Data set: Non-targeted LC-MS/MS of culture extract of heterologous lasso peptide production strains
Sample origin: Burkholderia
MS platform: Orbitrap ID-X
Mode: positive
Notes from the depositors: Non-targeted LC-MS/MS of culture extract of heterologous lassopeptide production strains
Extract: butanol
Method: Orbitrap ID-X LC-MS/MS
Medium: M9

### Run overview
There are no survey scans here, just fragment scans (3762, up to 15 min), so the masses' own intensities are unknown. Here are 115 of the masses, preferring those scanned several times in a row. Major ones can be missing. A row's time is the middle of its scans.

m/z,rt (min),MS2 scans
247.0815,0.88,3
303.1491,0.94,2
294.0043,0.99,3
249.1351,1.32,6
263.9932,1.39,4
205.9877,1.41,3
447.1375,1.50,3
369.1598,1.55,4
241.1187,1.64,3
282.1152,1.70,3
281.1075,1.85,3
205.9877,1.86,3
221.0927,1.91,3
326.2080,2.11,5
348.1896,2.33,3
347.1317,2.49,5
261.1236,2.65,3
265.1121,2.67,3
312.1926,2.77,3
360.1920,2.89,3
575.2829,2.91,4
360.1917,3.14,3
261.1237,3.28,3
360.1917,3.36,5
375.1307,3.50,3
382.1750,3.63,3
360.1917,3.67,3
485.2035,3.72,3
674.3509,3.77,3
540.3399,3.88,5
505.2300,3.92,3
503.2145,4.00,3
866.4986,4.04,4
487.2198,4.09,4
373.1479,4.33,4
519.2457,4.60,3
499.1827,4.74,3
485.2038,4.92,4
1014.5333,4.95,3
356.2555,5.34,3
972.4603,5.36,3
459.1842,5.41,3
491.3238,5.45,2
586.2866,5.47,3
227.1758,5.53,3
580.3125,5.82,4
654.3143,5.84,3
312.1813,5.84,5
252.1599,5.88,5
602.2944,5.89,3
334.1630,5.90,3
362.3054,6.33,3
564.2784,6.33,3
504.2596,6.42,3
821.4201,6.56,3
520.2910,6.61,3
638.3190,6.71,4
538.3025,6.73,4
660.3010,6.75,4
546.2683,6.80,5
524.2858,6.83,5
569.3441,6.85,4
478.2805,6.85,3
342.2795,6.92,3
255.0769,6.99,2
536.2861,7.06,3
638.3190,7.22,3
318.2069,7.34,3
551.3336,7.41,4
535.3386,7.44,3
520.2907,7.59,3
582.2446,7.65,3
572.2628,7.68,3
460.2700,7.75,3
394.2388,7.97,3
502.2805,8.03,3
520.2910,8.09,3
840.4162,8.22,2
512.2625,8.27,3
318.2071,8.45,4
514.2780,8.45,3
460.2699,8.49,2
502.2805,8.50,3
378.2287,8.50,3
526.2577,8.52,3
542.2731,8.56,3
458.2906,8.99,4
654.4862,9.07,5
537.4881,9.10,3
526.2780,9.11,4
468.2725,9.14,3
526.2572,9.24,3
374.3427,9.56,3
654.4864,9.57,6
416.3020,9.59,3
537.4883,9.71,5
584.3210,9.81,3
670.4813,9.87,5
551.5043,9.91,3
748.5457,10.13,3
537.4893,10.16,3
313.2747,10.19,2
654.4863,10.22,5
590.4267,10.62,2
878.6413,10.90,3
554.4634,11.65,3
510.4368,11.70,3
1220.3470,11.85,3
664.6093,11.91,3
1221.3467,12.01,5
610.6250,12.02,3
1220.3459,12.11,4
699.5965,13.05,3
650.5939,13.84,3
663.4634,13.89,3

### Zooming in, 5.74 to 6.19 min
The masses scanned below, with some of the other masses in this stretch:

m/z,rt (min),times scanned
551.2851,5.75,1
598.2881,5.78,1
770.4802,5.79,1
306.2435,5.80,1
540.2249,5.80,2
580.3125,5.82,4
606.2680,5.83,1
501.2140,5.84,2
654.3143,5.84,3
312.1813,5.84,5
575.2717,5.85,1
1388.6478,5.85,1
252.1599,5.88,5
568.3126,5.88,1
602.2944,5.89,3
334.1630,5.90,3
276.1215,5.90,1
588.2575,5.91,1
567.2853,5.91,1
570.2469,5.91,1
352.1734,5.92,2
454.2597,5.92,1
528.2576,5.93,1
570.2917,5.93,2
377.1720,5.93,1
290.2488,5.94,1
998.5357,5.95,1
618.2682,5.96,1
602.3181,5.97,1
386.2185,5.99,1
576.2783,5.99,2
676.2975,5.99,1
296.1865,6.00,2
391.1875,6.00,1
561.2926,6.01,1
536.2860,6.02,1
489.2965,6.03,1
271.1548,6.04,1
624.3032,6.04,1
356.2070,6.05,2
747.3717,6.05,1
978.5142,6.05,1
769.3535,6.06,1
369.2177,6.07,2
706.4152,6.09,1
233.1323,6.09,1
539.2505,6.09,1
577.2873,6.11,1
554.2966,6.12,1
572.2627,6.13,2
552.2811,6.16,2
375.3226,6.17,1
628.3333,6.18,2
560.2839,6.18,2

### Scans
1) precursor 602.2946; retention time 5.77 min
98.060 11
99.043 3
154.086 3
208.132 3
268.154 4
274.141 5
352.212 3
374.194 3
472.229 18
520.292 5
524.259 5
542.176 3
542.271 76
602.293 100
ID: C30H45NNaO10+; most likely C30H45NO10 as [M+Na]+. No structure assigned.
Peak formulas, by exact mass: 602.293 precursor; 542.271 C28H41NNaO8+; 520.292 C28H42NO8+; 472.229 C24H35NNaO7+; 374.194 C19H29NNaO5+; 352.212 C19H30NO5+; 274.141 C14H21NNaO3+; 268.154 C14H22NO4+; 154.086 C8H12NO2+; 98.060 C5H8NO+

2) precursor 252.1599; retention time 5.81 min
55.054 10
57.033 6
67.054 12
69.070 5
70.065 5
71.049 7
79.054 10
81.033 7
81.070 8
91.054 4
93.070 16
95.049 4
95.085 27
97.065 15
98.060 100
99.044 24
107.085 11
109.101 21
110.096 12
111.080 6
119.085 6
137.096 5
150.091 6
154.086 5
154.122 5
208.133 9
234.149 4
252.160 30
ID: The ion is C14H22NO3+.
Peak formulas, by exact mass: 252.160 precursor; 208.133 C12H18NO2+; 154.122 C9H16NO+; 154.086 C8H12NO2+; 150.091 C9H12NO+; 137.096 C9H13O+; 119.085 C9H11+; 111.080 C7H11O+; 110.096 C7H12N+; 109.101 C8H13+; 107.085 C8H11+; 99.044 C5H7O2+; 98.060 C5H8NO+; 97.065 C6H9O+; 95.085 C7H11+; 95.049 C6H7O+; 93.070 C7H9+; 81.070 C6H9+; 81.033 C5H5O+; 79.054 C6H7+; 71.049 C4H7O+; 70.065 C4H8N+; 69.070 C5H9+; 67.054 C5H7+; 57.033 C3H5O+; 55.054 C4H7+

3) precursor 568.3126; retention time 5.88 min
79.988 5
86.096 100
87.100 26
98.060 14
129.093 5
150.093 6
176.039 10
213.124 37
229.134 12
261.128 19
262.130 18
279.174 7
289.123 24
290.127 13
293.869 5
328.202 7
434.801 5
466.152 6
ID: Tentative composition C28H43N5NaO6+. This scan alone may not settle the call.
Peak formulas, by exact mass: 328.202 C19H26N3O2+; 290.127 C16H17N3NaO+; 289.123 C20H17O2+; 279.174 C20H23O+; 261.128 C19H17O+; 229.134 C14H17N2O+; 213.124 C10H17N2O3+; 98.060 C5H8NO+; 86.096 C5H12N+

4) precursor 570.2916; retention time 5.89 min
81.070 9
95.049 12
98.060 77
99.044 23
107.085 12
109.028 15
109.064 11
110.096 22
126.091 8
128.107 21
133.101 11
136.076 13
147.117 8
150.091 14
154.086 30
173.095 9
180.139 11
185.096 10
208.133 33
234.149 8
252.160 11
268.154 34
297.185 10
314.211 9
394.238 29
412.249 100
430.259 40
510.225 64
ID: C28H44NO11+; most likely C28H43NO11 as [M+H]+. No structure assigned.
Peak formulas, by exact mass: 430.259 C25H36NO5+; 412.249 C25H34NO4+; 394.238 C25H32NO3+; 314.211 C20H28NO2+; 297.185 C20H25O2+; 268.154 C14H22NO4+; 252.160 C14H22NO3+; 234.149 C14H20NO2+; 208.133 C12H18NO2+; 185.096 C13H13O+; 180.139 C11H18NO+; 173.095 C12H13O+; 154.086 C8H12NO2+; 150.091 C9H12NO+; 147.117 C11H15+; 136.076 C8H10NO+; 133.101 C10H13+; 128.107 C7H14NO+; 126.091 C7H12NO+; 110.096 C7H12N+; 109.064 C7H9O+; 109.028 C6H5O2+; 107.085 C8H11+; 99.044 C5H7O2+; 98.060 C5H8NO+; 95.049 C6H7O+; 81.070 C6H9+

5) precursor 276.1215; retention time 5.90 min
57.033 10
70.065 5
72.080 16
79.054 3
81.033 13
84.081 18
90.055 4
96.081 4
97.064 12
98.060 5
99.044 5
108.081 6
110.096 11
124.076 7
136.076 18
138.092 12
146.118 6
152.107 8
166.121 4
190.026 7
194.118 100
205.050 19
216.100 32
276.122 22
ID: Neutral losses: C2H4O2 to 216.100. By mass alone: 152.107 C9H14NO+, 146.118 C7H16NO2+, 138.092 C8H12NO+, 136.076 C8H10NO+, 124.076 C7H10NO+, 110.096 C7H12N+, 108.081 C7H10N+, 99.044 C5H7O2+, 98.060 C5H8NO+, 84.081 C5H10N+, 81.033 C5H5O+, 72.080 C4H10N+, 57.033 C3H5O+.

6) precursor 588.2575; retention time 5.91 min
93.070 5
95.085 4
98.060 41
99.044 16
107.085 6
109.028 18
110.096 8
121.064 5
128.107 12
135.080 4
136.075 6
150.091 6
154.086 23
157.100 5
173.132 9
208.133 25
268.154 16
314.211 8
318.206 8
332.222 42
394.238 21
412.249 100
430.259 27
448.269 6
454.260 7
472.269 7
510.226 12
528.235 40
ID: C27H43NO11P+; most likely C27H42NO11P as [M+H]+. No structure assigned.
Peak formulas, by exact mass: 528.235 C25H39NO9P+; 510.226 C25H37NO8P+; 448.269 C25H38NO6+; 430.259 C25H36NO5+; 412.249 C25H34NO4+; 394.238 C25H32NO3+; 332.222 C20H30NO3+; 318.206 C19H28NO3+; 314.211 C20H28NO2+; 268.154 C14H22NO4+; 208.133 C12H18NO2+; 173.132 C13H17+; 157.100 C12H13+; 154.086 C8H12NO2+; 150.091 C9H12NO+; 136.075 C8H10NO+; 135.080 C9H11O+; 128.107 C7H14NO+; 121.064 C8H9O+; 110.096 C7H12N+; 109.028 C6H5O2+; 107.085 C8H11+; 99.044 C5H7O2+; 98.060 C5H8NO+; 95.085 C7H11+; 93.070 C7H9+

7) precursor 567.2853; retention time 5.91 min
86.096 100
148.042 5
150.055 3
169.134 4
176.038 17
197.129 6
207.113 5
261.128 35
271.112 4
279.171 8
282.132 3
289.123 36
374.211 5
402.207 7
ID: Candidate ion formulas, none certain: C27H43N4O7S+, score 0.09. By mass alone: 86.096 C5H12N+.

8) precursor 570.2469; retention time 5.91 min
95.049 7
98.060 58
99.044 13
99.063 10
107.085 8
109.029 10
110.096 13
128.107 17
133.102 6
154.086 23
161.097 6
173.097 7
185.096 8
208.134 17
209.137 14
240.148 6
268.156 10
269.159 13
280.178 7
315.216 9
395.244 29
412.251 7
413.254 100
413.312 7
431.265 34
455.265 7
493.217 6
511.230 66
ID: Tentative composition C27H41NO10P+. Another ion of the same compound would help confirm this.
Peak formulas, by exact mass: 413.254 C22H37O7+; 395.244 C22H35O6+; 315.216 C17H31O5+; 269.159 C11H25O7+; 208.134 C12H18NO2+; 185.096 C13H13O+; 173.097 C12H13O+; 161.097 C11H13O+; 154.086 C8H12NO2+; 133.102 C10H13+; 128.107 C7H14NO+; 110.096 C7H12N+; 109.029 C6H5O2+; 107.085 C8H11+; 99.044 C5H7O2+; 98.060 C5H8NO+; 95.049 C6H7O+

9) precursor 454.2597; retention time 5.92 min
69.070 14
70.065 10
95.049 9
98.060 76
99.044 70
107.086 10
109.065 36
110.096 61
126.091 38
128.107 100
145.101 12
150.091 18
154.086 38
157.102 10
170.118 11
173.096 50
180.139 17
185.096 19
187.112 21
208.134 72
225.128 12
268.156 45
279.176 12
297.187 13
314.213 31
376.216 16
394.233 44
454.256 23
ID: [M+H-2H2O]+ of C27H39NO7; a weak lead is C=C1CC2(CO2)C(O)C(C=CC(C)=CCC2OC(C)C(NC(=O)C=CC(C)OC(C)=O)CC2C)O1 or something close to it.
Ranked candidates for C27H39NO7 [M+H-2H2O]+: C=C1CC2(CO2)C(O)C(C=CC(C)=CCC2OC(C)C(NC(=O)C=CC(C)OC(C)=O)CC2C)O1 32%; not listed 68%
Peak formulas, by exact mass: 454.256 precursor; 225.128 C16H17O+; 208.134 C12H18NO2+; 187.112 C13H15O+; 185.096 C13H13O+; 180.139 C11H18NO+; 173.096 C12H13O+; 170.118 C9H16NO2+; 157.102 C12H13+; 154.086 C8H12NO2+; 150.091 C9H12NO+; 145.101 C11H13+; 128.107 C7H14NO+; 126.091 C7H12NO+; 110.096 C7H12N+; 109.065 C7H9O+; 107.086 C8H11+; 99.044 C5H7O2+; 98.060 C5H8NO+; 95.049 C6H7O+; 70.065 C4H8N+; 69.070 C5H9+

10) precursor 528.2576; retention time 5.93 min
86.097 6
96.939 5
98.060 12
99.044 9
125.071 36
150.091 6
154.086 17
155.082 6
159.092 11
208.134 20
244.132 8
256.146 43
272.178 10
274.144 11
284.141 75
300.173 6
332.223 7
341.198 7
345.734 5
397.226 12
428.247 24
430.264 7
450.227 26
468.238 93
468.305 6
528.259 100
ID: C27H39NNaO8+; most likely C27H39NO8 as [M+Na]+. No structure assigned. This scan alone may not settle the call.
Ranked candidates for C27H39NO8 [M+Na]+: CC(=O)OC(C)C=CC(=O)NC1CC(C)C(CC=C(C)C=CC2OC(C)(O)CC3(CO3)C2=O)OC1C (in silico) 11%; CC(=O)OC(C)C=CC(=O)NC1CC(C)C(CC=C(C)C=CC2OC(CC=O)CC3(CO3)O2)OC1C 4%; not listed 85%
Peak formulas, by exact mass: 528.259 precursor; 468.238 C27H34NO6+; 397.226 C24H31NO4+•; 332.223 C20H30NO3+; 300.173 C20H23NNa+; 274.144 C16H20NO3+; 256.146 C17H20O2+•; 208.134 C12H18NO2+; 154.086 C8H12NO2+; 150.091 C9H12NO+; 99.044 C5H7O2+; 98.060 C5H8NO+; 86.097 C5H12N+

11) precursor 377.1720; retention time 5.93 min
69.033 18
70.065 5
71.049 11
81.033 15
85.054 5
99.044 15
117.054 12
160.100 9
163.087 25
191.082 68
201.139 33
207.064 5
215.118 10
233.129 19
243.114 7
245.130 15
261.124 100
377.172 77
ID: Neutral losses: C5H8O4 to 245.130, C6H8O6 to 201.139. By mass alone: 117.054 C5H9O3+, 99.044 C5H7O2+, 81.033 C5H5O+, 71.049 C4H7O+, 70.065 C4H8N+, 69.033 C4H5O+.

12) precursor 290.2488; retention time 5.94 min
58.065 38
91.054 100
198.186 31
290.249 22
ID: C19H32NO+; most likely C19H32NO as [M]+. No structure assigned.
Ranked candidates for C19H32NO [M]+: CC(=O)CCCCCCCC[N+](C)(C)Cc1ccccc1 (in silico) 23%; not listed 77%
Peak formulas, by exact mass: 290.249 precursor; 198.186 C12H24NO+; 91.054 C7H7+; 58.065 C3H8N+

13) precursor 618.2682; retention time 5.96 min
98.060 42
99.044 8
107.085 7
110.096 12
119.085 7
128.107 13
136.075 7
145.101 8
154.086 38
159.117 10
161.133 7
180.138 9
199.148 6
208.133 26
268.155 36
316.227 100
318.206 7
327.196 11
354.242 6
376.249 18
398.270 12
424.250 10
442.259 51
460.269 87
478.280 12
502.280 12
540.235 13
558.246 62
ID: Elutes with scan 1, and together they fit one molecule, C30H45NO10, as [M+Na]+ there and [M+K]+ here. That would make the ion C30H45KNO10+.
Ranked candidates for C30H45NO10 [M+K]+: CC(=O)OCC1(O)CC(C=CC(C)=CCC2OC(C)C(NC(=O)C=CC(C)OC(C)=O)CC2C)OC(CC(=O)O)C1 28%; not listed 72%
Peak formulas, by exact mass: 558.246 C28H41KNO8+; 540.235 C28H39KNO7+; 502.280 C28H40NO7+; 478.280 C26H40NO7+; 460.269 C26H38NO6+; 442.259 C26H36NO5+; 424.250 C26H34NO4+; 398.270 C25H36NO3+; 376.249 C22H34NO4+; 354.242 C23H32NO2+; 327.196 C21H27O3+; 318.206 C19H28NO3+; 316.227 C20H30NO2+; 268.155 C14H22NO4+; 208.133 C12H18NO2+; 199.148 C15H19+; 180.138 C11H18NO+; 161.133 C12H17+; 159.117 C12H15+; 154.086 C8H12NO2+; 145.101 C11H13+; 136.075 C8H10NO+; 128.107 C7H14NO+; 119.085 C9H11+; 110.096 C7H12N+; 107.085 C8H11+; 99.044 C5H7O2+; 98.060 C5H8NO+

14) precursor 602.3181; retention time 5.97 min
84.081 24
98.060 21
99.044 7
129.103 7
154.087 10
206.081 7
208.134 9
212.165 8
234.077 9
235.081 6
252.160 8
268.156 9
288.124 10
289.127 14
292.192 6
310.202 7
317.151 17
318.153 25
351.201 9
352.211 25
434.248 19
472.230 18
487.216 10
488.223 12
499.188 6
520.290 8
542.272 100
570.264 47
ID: The ion is C29H48NO12+. This scan alone may not settle the call.
Peak formulas, by exact mass: 542.272 C27H42O11+•; 520.290 C28H42NO8+; 487.216 C23H35O11+; 472.230 C23H36O10+•; 352.211 C19H30NO5+; 351.201 C16H31O8+; 310.202 C17H28NO4+; 289.127 C13H21O7+; 252.160 C14H22NO3+; 235.081 C9H15O7+; 234.077 C12H12NO4+; 212.165 C12H22NO2+; 208.134 C12H18NO2+; 206.081 C11H12NO3+; 154.087 C8H12NO2+; 99.044 C5H7O2+; 98.060 C5H8NO+; 84.081 C5H10N+

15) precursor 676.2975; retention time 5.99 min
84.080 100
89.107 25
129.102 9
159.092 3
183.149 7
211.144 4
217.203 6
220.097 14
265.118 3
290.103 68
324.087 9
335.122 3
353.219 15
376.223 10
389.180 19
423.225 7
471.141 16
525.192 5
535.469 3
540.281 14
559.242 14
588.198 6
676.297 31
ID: C33H43N5NaO9+; most likely C33H43N5O9 as [M+Na]+. No structure assigned. Another ion of the same compound would help confirm this.
Peak formulas, by exact mass: 676.297 precursor; 220.097 C12H14NO3+; 211.144 C11H19N2O2+; 183.149 C10H19N2O+; 129.102 C6H13N2O+; 89.107 C4H13N2+; 84.080 C5H10N+

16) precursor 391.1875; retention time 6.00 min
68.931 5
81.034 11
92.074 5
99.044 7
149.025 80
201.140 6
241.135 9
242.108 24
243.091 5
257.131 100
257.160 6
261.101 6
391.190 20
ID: The ion is C20H27N2O6+. This scan alone may not settle the call.

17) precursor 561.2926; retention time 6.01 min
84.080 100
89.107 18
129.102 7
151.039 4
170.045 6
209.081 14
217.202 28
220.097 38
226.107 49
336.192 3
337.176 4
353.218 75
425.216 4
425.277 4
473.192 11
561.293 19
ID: Candidate ion formulas, none certain: C28H41N4O8+, score 0.24. By mass alone: 129.102 C6H13N2O+, 89.107 C4H13N2+, 84.080 C5H10N+.

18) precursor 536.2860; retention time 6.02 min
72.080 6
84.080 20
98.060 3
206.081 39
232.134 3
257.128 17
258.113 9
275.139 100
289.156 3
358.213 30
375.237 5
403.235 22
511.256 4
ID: The ion is C28H42NO9+. This scan alone may not settle the call.

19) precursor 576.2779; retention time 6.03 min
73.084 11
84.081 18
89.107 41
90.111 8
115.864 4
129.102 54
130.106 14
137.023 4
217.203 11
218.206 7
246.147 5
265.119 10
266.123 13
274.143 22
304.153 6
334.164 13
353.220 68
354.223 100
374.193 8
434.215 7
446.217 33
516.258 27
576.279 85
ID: C28H43NNaO10+; most likely C28H43NO10 as [M+Na]+. No structure assigned. This scan alone may not settle the call.
Peak formulas, by exact mass: 576.279 precursor; 516.258 C26H39NNaO8+; 446.217 C24H32NO7+; 434.215 C21H33NNaO7+; 374.193 C19H29NNaO5+; 354.223 C26H28N+; 353.220 C19H31NO5+•; 334.164 C18H24NO5+; 304.153 C15H23NNaO4+; 274.143 C16H20NO3+; 266.123 C10H20NO7+; 246.147 C13H21NNaO2+; 84.081 C5H10N+

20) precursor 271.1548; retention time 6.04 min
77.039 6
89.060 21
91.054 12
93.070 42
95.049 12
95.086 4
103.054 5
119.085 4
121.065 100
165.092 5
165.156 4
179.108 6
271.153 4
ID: [M+H]+ of C14H22O5, probably 2-[2-[2-(2-phenoxyethoxy)ethoxy]ethoxy]ethanol, OCCOCCOCCOCCOc1ccccc1.
Ranked candidates for C14H22O5 [M+H]+: 2-[2-[2-(2-phenoxyethoxy)ethoxy]ethoxy]ethanol, OCCOCCOCCOCCOc1ccccc1 75%; not listed 25%
Peak formulas, by exact mass: 271.153 precursor; 165.092 C10H13O2+ (piece *CCOCCOc1ccccc1); 121.065 C8H9O+ (piece *CCOc1ccccc1); 103.054 C8H7+; 95.086 C7H11+; 95.049 C6H7O+ (piece *Oc1ccccc1); 93.070 C7H9+; 91.054 C7H7+; 89.060 C4H9O2+ (piece *CCOCCO); 77.039 C6H5+ phenyl

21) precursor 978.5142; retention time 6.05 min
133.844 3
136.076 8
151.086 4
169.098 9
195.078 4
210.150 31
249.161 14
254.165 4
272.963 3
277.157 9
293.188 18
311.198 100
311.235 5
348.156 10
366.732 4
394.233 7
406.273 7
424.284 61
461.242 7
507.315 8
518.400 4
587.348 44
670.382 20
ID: By mass alone: 169.098 C8H13N2O2+, 136.076 C8H10NO+.

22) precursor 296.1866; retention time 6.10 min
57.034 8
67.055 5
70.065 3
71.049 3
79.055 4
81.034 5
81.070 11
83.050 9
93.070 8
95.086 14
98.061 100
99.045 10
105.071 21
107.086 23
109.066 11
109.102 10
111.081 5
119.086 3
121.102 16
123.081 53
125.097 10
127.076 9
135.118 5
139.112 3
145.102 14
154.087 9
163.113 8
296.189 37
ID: Tentative composition C16H26NO4+.
Peak formulas, by exact mass: 296.189 precursor; 135.118 C10H15+; 127.076 C7H11O2+; 125.097 C8H13O+; 123.081 C8H11O+; 121.102 C9H13+; 111.081 C7H11O+; 109.102 C8H13+; 109.066 C7H9O+; 107.086 C8H11+; 105.071 C8H9+; 99.045 C5H7O2+; 98.061 C5H8NO+; 95.086 C7H11+; 93.070 C7H9+; 83.050 C5H7O+; 81.070 C6H9+; 81.034 C5H5O+; 67.055 C5H7+; 57.034 C3H5O+

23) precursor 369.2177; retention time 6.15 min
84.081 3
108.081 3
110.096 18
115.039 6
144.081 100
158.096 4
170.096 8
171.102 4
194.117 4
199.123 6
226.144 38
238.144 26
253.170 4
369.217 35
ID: C22H28N2O3, seen as [M+H]+. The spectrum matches Hirsutine, CCC1CN2CCc3c([nH]c4ccccc34)C2CC1C(=COC)C(=O)OC (MSI level 2). Stereochemistry is not determined.
Peak formulas, by exact mass: 369.217 precursor; 253.170 C17H21N2+ (piece *C1CC2c3[nH]c4ccccc4c3CCN2CC1CC); 238.144 C13H20NO3+; 226.144 C12H20NO3+; 199.123 C13H15N2+; 194.117 C11H16NO2+; 171.102 C9H15O3+; 170.096 C12H12N+; 158.096 C11H12N+; 144.081 C10H10N+; 115.039 C5H7O3+ (piece *C(=COC)C(=O)OC); 110.096 C7H12N+; 108.081 C7H10N+; 84.081 C5H10N+ tetrahydropyridinium (piperidine type)

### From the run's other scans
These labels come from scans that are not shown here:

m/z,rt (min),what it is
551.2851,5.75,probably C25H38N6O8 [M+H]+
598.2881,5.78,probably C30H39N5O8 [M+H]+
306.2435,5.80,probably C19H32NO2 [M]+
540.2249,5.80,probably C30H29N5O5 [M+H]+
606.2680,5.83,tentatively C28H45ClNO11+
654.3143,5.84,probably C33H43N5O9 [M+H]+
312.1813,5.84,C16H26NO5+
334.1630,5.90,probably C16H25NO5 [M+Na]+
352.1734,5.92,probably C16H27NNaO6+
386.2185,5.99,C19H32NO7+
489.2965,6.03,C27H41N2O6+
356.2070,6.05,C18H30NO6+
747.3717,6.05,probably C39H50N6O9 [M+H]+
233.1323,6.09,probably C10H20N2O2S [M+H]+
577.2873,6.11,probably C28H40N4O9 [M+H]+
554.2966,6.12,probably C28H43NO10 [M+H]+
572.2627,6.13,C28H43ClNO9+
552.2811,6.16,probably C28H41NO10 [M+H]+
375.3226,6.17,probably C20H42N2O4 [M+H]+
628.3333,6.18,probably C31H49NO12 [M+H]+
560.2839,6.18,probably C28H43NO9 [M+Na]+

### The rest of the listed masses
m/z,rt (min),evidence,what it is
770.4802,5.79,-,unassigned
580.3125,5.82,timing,probably [M+H]+ of the molecule that gives 602.2944 (C30H45NO10)
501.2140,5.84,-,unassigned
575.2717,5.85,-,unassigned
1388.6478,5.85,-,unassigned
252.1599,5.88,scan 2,C14H22NO3+
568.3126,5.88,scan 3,tentatively C28H43N5NaO6+
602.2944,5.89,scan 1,probably C30H45NO10 [M+Na]+
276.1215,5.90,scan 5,unassigned
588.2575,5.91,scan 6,probably C27H42NO11P [M+H]+
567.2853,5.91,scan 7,unassigned
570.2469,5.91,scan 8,tentatively C27H41NO10P+
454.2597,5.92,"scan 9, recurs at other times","tentatively C=C1CC2(CO2)C(O)C(C=CC(C)=CCC2OC(C)C(NC(=O)C=CC(C)OC(C)=O)CC2C)O1 or an isomer, C27H39NO7 [M+H-2H2O]+ (perhaps background, or a peak's tail)"
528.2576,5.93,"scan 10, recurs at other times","probably C27H39NO8 [M+Na]+ (perhaps background, or a peak's tail)"
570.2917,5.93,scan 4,probably C28H43NO11 [M+H]+
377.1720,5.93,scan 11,unassigned
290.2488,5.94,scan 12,probably C19H32NO [M]+
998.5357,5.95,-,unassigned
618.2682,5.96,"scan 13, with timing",probably [M+K]+ of the molecule that gives 602.2944 (C30H45NO10)
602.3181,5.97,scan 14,probably C29H48NO12+
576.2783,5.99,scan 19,probably C28H43NO10 [M+Na]+
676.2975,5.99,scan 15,probably C33H43N5O9 [M+Na]+
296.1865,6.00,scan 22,tentatively C16H26NO4+
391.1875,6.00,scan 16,probably C20H27N2O6+
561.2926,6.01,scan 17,unassigned
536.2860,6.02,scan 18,probably C28H42NO9+
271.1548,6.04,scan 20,"likely 2-[2-[2-(2-phenoxyethoxy)ethoxy]ethoxy]ethanol, C14H22O5 [M+H]+, usually a lab contaminant"
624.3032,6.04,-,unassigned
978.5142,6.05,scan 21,unassigned
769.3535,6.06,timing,probably [M+Na]+ of the molecule that gives 747.3717 (C39H50N6O9)
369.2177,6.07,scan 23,"putatively Hirsutine, C22H28N2O3 [M+H]+"
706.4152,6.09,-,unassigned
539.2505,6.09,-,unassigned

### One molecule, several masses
- At 5.89 min, 3 masses probably come from one molecule, C30H45NO10: 602.2944 [M+Na]+, 580.3125 [M+H]+ and 618.2682 [M+K]+.
- At 6.05 min, 2 masses probably come from one molecule, C39H50N6O9: 747.3717 [M+H]+ and 769.3535 [M+Na]+.